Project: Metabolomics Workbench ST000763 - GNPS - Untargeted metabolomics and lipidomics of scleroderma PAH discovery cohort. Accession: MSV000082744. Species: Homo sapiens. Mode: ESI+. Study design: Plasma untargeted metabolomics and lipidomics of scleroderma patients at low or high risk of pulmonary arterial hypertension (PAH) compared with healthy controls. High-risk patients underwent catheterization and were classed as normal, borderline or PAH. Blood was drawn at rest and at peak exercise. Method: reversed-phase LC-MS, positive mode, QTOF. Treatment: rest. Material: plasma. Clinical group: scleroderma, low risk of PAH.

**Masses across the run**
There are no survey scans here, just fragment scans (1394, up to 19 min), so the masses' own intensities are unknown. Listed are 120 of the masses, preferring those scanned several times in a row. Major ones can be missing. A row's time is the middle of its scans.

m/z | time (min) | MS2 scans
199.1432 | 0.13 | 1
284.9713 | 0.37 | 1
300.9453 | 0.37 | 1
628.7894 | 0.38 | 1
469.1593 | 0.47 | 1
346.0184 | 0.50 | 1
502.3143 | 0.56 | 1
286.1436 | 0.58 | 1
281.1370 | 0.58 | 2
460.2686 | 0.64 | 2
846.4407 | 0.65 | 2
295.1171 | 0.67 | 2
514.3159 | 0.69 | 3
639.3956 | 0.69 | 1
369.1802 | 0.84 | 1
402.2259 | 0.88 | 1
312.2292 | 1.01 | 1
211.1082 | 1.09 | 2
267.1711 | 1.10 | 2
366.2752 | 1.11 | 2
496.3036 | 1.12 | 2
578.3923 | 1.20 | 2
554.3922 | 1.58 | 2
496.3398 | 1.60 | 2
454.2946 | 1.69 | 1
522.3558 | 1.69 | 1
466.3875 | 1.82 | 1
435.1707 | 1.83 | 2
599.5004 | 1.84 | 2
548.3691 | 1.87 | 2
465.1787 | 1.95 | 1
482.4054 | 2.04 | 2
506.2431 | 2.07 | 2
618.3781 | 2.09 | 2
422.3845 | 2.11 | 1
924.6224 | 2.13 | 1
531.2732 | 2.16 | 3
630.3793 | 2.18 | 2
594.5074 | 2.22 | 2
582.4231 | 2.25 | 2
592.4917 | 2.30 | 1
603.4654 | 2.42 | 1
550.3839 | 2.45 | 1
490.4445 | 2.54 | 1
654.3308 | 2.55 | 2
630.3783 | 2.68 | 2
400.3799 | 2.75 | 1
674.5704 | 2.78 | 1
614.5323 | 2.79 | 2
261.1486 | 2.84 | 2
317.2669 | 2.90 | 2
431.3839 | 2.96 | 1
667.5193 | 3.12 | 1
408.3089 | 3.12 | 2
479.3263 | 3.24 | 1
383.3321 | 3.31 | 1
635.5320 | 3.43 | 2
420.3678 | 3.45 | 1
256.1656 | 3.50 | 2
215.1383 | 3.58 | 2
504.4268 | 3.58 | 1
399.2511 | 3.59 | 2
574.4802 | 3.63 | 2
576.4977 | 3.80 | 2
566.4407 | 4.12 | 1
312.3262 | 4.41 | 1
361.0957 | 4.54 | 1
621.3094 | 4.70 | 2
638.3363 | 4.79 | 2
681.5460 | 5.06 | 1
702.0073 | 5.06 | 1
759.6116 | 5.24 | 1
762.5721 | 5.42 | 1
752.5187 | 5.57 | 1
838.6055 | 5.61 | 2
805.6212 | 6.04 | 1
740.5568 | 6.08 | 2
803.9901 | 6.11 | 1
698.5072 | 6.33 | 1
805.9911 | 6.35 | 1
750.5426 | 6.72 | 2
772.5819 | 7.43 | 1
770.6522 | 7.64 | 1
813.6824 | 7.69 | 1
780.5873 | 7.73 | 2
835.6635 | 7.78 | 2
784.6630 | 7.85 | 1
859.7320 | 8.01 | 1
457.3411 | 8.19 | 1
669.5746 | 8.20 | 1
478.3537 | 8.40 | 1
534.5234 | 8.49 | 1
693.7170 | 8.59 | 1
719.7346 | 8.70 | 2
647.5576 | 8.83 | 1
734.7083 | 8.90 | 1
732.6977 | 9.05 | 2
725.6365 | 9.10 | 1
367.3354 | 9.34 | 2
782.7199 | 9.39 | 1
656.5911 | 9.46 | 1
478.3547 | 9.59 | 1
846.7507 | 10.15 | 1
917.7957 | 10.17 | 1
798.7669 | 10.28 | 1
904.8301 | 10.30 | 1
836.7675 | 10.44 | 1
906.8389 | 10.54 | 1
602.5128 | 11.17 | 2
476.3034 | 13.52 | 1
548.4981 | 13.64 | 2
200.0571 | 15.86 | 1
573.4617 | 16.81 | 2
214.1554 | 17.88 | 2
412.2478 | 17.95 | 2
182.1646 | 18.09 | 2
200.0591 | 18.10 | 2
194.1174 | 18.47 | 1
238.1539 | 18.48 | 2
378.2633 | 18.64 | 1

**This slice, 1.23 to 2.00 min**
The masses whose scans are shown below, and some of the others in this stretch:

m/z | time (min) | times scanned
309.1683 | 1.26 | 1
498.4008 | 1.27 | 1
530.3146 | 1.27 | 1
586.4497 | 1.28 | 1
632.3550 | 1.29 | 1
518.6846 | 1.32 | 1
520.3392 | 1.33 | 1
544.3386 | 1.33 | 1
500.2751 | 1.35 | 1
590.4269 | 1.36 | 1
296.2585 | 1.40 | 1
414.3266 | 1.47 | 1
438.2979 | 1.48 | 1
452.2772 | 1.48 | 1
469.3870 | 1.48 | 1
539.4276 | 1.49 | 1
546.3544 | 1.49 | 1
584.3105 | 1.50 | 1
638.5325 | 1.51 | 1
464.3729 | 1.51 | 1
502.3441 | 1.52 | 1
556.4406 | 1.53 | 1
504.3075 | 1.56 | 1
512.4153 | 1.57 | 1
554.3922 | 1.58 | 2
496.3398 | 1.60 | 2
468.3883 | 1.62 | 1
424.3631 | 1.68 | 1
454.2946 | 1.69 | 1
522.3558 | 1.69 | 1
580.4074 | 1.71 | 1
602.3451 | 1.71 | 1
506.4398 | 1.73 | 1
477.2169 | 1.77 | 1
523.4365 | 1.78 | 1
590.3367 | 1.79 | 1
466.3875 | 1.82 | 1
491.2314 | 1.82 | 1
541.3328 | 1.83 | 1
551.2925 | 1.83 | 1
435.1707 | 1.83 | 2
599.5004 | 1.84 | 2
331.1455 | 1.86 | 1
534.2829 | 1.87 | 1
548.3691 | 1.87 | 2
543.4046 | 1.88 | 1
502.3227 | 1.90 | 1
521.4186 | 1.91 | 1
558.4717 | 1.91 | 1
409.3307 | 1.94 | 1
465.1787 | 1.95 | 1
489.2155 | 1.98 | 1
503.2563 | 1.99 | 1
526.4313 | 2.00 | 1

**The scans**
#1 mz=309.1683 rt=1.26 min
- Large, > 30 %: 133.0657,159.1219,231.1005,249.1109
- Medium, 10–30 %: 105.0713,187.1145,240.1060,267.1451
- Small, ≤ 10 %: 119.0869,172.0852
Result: Ion formula probably C17H25O5+. This scan alone may not settle the call.
Assigned peaks: 133.0657 C9H9O+ | 231.1005 C14H15O3+

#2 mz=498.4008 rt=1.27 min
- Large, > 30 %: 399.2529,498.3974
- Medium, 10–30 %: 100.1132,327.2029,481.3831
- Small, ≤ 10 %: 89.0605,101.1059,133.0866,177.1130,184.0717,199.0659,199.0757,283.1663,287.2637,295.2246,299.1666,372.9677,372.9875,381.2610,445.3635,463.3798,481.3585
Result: Ion formula C25H56NO8+; adduct and structure open. This scan alone may not settle the call.

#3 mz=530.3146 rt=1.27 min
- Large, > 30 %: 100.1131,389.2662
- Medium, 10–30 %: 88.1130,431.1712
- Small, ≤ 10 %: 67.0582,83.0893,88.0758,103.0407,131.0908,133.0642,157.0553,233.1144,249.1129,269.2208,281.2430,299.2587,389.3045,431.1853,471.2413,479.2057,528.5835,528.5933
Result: By mass alone: 100.1131 C6H14N+, 88.1130 C5H14N+, 88.0758 C4H10NO+. No confident formula. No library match.

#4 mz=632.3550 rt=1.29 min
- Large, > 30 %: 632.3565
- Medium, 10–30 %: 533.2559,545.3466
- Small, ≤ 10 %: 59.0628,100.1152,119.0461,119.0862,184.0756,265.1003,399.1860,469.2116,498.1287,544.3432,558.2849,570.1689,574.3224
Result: By mass alone: 119.0862 C9H11+. Candidate ion formulas, none certain: C33H55NNaO7S+ 0.09. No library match.

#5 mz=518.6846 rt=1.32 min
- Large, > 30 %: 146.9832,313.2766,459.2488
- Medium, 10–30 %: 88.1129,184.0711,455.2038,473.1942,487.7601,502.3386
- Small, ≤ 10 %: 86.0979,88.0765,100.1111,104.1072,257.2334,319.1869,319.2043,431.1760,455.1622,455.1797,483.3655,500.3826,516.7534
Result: By mass alone: 104.1072 C5H14NO+, 88.1129 C5H14N+, 88.0765 C4H10NO+. No confident formula. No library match.

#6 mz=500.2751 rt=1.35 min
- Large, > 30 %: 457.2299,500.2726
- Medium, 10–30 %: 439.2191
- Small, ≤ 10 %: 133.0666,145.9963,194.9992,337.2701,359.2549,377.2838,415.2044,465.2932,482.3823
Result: Ion formula probably C23H44NNaO7P+. This scan alone may not settle the call.

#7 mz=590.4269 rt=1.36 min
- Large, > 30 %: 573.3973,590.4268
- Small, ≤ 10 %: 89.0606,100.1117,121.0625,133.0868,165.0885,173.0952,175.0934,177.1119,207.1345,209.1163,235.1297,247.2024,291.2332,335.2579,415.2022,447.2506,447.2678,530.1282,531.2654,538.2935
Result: [M+NH4]+ of C31H56O9; best candidate, uncertain: CCCCCCCCCc1ccc(OCCOCCOCCOCCOCCOCCOCCOCCO)cc1. This scan alone may not settle the call.
Possible structures for C31H56O9 [M+NH4]+ (probability): 0.51 CCCCCCCCCc1ccc(OCCOCCOCCOCCOCCOCCOCCOCCO)cc1 | 0.49 something else
Assigned peaks: 291.2332 C19H31O2+ | 573.3973 C31H57O9+ | 590.4268 C31H60NO9+ precursor

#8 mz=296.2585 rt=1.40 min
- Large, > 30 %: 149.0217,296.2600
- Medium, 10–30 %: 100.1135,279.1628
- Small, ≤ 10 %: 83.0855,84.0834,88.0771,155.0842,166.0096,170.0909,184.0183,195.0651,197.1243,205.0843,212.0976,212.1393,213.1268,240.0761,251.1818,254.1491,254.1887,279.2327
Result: Ion formula probably C18H34NO2+. This scan alone may not settle the call.

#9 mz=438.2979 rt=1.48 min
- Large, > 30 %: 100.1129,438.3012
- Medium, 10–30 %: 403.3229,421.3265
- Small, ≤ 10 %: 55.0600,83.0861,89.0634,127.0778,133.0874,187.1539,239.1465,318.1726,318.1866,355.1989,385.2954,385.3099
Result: Ion formula probably C26H41NNaO3+. Another ion of the same compound would help confirm this.
Assigned peaks: 83.0861 C6H11+ | 100.1129 C6H14N+ | 385.3099 C26H41O2+ | 438.3012 C26H41NNaO3+ precursor

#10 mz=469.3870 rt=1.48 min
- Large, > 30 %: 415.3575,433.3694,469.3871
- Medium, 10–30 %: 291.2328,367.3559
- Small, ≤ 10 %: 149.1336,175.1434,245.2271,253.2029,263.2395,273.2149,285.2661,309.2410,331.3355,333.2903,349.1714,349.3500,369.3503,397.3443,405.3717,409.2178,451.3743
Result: Likely formula C28H52O5 ([M+H]+, ion C28H53O5+).
Assigned peaks: 149.1336 C11H17+ | 245.2271 C18H29+ | 309.2410 C19H33O3+ | 331.3355 C24H43+ | 367.3559 C24H47O2+ | 369.3503 C27H45+ | 405.3717 C27H49O2+ | 415.3575 C28H47O2+ | 433.3694 C28H49O3+ | 469.3871 C28H53O5+ precursor

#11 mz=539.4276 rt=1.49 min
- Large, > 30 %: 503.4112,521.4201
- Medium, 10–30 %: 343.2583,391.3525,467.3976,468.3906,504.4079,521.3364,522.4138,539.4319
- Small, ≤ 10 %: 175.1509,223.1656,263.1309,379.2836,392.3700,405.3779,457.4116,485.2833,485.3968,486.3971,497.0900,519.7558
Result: Ion formula probably C32H59O6+. This scan alone may not settle the call.
Possible structures for C32H58O6 [M+H]+ (probability): 0.13 13,20-dioxodotriacontanedioic acid, O=C(O)CCCCCCCCCCCC(=O)CCCCCCC(=O)CCCCCCCCCCCC(=O)O | 0.87 something else
Assigned peaks: 379.2836 C23H39O4+ | 485.3968 C32H53O3+ | 503.4112 C32H55O4+ | 521.4201 C32H57O5+ | 539.4319 C32H59O6+ precursor

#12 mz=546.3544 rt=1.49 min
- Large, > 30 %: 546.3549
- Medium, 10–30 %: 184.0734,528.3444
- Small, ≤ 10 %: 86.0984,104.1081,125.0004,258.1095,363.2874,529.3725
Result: Lipid: LPC 20:3 (C28H52NO7P, [M+H]+).
Assigned peaks: 104.1081 C5H14NO+ | 125.0004 C2H6O4P+ | 184.0734 C5H15NO4P+ | 528.3444 C28H51NO6P+ | 546.3549 C28H53NO7P+ precursor

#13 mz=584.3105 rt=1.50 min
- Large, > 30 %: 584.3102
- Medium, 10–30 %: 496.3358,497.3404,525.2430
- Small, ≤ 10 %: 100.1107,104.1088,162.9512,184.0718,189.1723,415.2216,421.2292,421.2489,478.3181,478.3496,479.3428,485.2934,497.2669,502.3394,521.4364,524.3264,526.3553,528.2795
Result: Comes out with scan 12, and together they fit one molecule, C28H52NO7P, as [M+H]+ there and [M+K]+ here. The ion is then C28H52KNO7P+.

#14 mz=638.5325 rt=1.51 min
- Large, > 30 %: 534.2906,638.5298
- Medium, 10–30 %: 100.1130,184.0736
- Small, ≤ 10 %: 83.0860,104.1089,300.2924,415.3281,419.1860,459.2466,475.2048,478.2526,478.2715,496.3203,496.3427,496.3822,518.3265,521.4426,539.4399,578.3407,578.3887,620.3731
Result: By mass alone: 100.1130 C6H14N+, 83.0860 C6H11+. No confident formula. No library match.

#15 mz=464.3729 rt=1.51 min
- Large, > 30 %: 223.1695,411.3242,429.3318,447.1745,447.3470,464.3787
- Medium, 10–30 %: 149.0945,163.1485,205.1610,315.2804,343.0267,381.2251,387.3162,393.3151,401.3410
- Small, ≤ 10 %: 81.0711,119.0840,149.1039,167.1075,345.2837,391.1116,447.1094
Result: Ion formula probably C28H50NO4+. This scan alone may not settle the call.
Assigned peaks: 163.1485 C12H19+ | 167.1075 C10H15O2+ | 223.1695 C14H23O2+ | 393.3151 C28H41O+ | 401.3410 C27H45O2+ | 411.3242 C28H43O2+ | 447.3470 C28H47O4+ | 464.3787 C28H50NO4+ precursor

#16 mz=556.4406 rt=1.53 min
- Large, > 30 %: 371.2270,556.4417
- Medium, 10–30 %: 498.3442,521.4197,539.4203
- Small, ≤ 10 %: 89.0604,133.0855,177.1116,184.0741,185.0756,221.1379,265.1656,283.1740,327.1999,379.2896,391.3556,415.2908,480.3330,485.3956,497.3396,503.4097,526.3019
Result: [M+NH4]+ of C28H58O9; a weak lead is Octaethylene glycol monododecyl ether, CCCCCCCCCCCCOCCOCCOCCOCCOCCOCCOCCOCCO or something close to it. Class: Organooxygen compounds.
Assigned peaks: 89.0604 C4H9O2+ | 133.0855 C6H13O3+ | 177.1116 C8H17O4+ | 327.1999 C14H31O8+ | 371.2270 C16H35O9+ | 556.4417 C28H62NO9+ precursor

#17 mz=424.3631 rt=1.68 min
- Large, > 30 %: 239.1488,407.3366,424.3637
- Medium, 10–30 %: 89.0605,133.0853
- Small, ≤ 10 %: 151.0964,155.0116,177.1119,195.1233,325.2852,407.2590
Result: [M+NH4]+ of C22H46O6; probably Laureth-5, CCCCCCCCCCCCOCCOCCOCCOCCOCCO or a near isomer. Class: Organooxygen compounds.
Assigned peaks: 239.1488 C10H23O6+ | 407.3366 C22H47O6+ | 424.3637 C22H50NO6+ precursor

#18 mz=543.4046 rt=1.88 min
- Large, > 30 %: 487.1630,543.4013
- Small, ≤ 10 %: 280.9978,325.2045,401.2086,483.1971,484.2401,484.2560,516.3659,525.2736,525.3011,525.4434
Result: Ion formula probably C32H56NaO5+. Another ion of the same compound would help confirm this.

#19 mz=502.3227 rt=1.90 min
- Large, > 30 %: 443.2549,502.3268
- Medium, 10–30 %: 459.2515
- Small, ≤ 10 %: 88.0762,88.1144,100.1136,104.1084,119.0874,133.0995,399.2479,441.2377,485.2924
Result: Ion formula probably C24H50NNaO6P+. This scan alone may not settle the call.
Possible structures for C24H50NO6P [M+Na]+ (probability): 0.11 CCCCCCCCCCCCCCCC(=O)OCCCOP(=O)([O-])OCC[N+](C)(C)C | 0.03 CCCCCCCCCCCCCCCCOCC(=O)COP(=O)([O-])OCC[N+](C)(C)C | 0.86 something else
Assigned peaks: 88.0762 C4H10NO+ | 443.2549 C21H41NaO6P+ | 502.3268 C24H50NNaO6P+ precursor

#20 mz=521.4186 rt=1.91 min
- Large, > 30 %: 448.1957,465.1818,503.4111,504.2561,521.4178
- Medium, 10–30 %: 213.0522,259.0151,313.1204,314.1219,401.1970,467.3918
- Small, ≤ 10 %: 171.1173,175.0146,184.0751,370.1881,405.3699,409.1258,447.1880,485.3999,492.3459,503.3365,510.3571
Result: Ion formula probably C32H57O5+. Much of the strong signal is not assigned to this ion.

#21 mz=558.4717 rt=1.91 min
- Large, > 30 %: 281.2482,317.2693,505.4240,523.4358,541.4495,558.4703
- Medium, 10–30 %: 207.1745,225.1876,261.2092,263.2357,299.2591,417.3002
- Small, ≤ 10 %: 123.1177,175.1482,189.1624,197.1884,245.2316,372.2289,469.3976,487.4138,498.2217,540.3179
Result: Ion formula probably C32H64NO6+.
Assigned peaks: 175.1482 C13H19+ | 207.1745 C14H23O+ | 261.2092 C17H27NO+• | 263.2357 C18H31O+ | 281.2482 C18H33O2+ | 299.2591 C18H35O3+ | 317.2693 C18H37O4+ | 487.4138 C32H55O3+ | 505.4240 C32H57O4+ | 523.4358 C32H59O5+ | 541.4495 C32H61O6+ | 558.4703 C32H64NO6+ precursor

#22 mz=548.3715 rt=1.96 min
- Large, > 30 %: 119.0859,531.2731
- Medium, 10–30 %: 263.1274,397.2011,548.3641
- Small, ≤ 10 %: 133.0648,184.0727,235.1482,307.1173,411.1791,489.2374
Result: Ion formula C28H55NO7P+; adduct and structure open.

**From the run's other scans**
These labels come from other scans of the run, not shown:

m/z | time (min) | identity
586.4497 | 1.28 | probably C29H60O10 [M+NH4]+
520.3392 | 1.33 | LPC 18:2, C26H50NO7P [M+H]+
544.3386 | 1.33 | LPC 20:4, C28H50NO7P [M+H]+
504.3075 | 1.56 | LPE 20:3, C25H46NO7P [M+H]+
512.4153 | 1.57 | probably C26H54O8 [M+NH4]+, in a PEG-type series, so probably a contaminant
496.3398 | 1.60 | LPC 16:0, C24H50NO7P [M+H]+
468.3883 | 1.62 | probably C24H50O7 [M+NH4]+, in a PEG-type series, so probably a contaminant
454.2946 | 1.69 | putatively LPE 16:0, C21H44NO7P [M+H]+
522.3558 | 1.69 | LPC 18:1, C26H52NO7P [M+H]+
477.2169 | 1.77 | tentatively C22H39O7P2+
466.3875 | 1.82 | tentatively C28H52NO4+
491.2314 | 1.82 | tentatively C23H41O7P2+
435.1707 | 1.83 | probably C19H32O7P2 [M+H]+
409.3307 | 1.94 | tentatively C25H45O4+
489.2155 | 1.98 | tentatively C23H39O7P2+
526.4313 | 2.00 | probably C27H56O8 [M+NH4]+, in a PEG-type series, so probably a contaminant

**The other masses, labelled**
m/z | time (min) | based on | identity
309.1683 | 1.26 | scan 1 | tentatively C17H25O5+
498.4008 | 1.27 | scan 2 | probably C25H56NO8+
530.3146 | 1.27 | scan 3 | unknown
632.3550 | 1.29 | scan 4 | unknown
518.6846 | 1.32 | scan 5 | unknown
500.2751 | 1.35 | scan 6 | tentatively C23H44NNaO7P+
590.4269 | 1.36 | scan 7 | tentatively CCCCCCCCCc1ccc(OCCOCCOCCOCCOCCOCCOCCOCCO)cc1, C31H56O9 [M+NH4]+, usually a lab contaminant
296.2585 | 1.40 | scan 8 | tentatively C18H34NO2+
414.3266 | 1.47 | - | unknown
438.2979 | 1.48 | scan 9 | tentatively C26H41NNaO3+
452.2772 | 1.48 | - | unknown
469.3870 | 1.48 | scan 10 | probably C28H52O5 [M+H]+
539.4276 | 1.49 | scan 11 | tentatively C32H59O6+
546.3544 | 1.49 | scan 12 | LPC 20:3, C28H52NO7P [M+H]+
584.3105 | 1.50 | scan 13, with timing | probably [M+K]+ of the molecule that gives 546.3544 (LPC 20:3)
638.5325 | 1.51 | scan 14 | unknown
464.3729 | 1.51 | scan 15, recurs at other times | tentatively C28H50NO4+ (perhaps background, or a peak's tail)
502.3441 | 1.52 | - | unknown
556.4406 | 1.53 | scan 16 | tentatively Octaethylene glycol monododecyl ether or an isomer, C28H58O9 [M+NH4]+, usually a lab contaminant
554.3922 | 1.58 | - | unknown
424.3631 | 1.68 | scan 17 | likely Laureth-5 or an isomer, C22H46O6 [M+NH4]+, usually a lab contaminant
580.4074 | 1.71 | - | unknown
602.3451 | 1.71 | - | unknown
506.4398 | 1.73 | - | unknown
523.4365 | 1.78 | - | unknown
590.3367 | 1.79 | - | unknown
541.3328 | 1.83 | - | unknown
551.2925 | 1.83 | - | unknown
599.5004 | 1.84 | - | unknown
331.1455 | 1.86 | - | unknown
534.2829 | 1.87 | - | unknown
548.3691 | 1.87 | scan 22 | probably C28H55NO7P+
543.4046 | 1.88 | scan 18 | tentatively C32H56NaO5+
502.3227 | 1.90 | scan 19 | tentatively C24H50NNaO6P+
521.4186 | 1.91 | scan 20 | tentatively C32H57O5+ (the spectrum may be mixed)
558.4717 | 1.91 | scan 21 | tentatively C32H64NO6+
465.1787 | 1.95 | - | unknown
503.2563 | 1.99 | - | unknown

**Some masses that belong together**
- At 1.49 min, 2 masses probably come from one molecule, LPC 20:3 (C28H52NO7P): 546.3544 [M+H]+ and 584.3105 [M+K]+.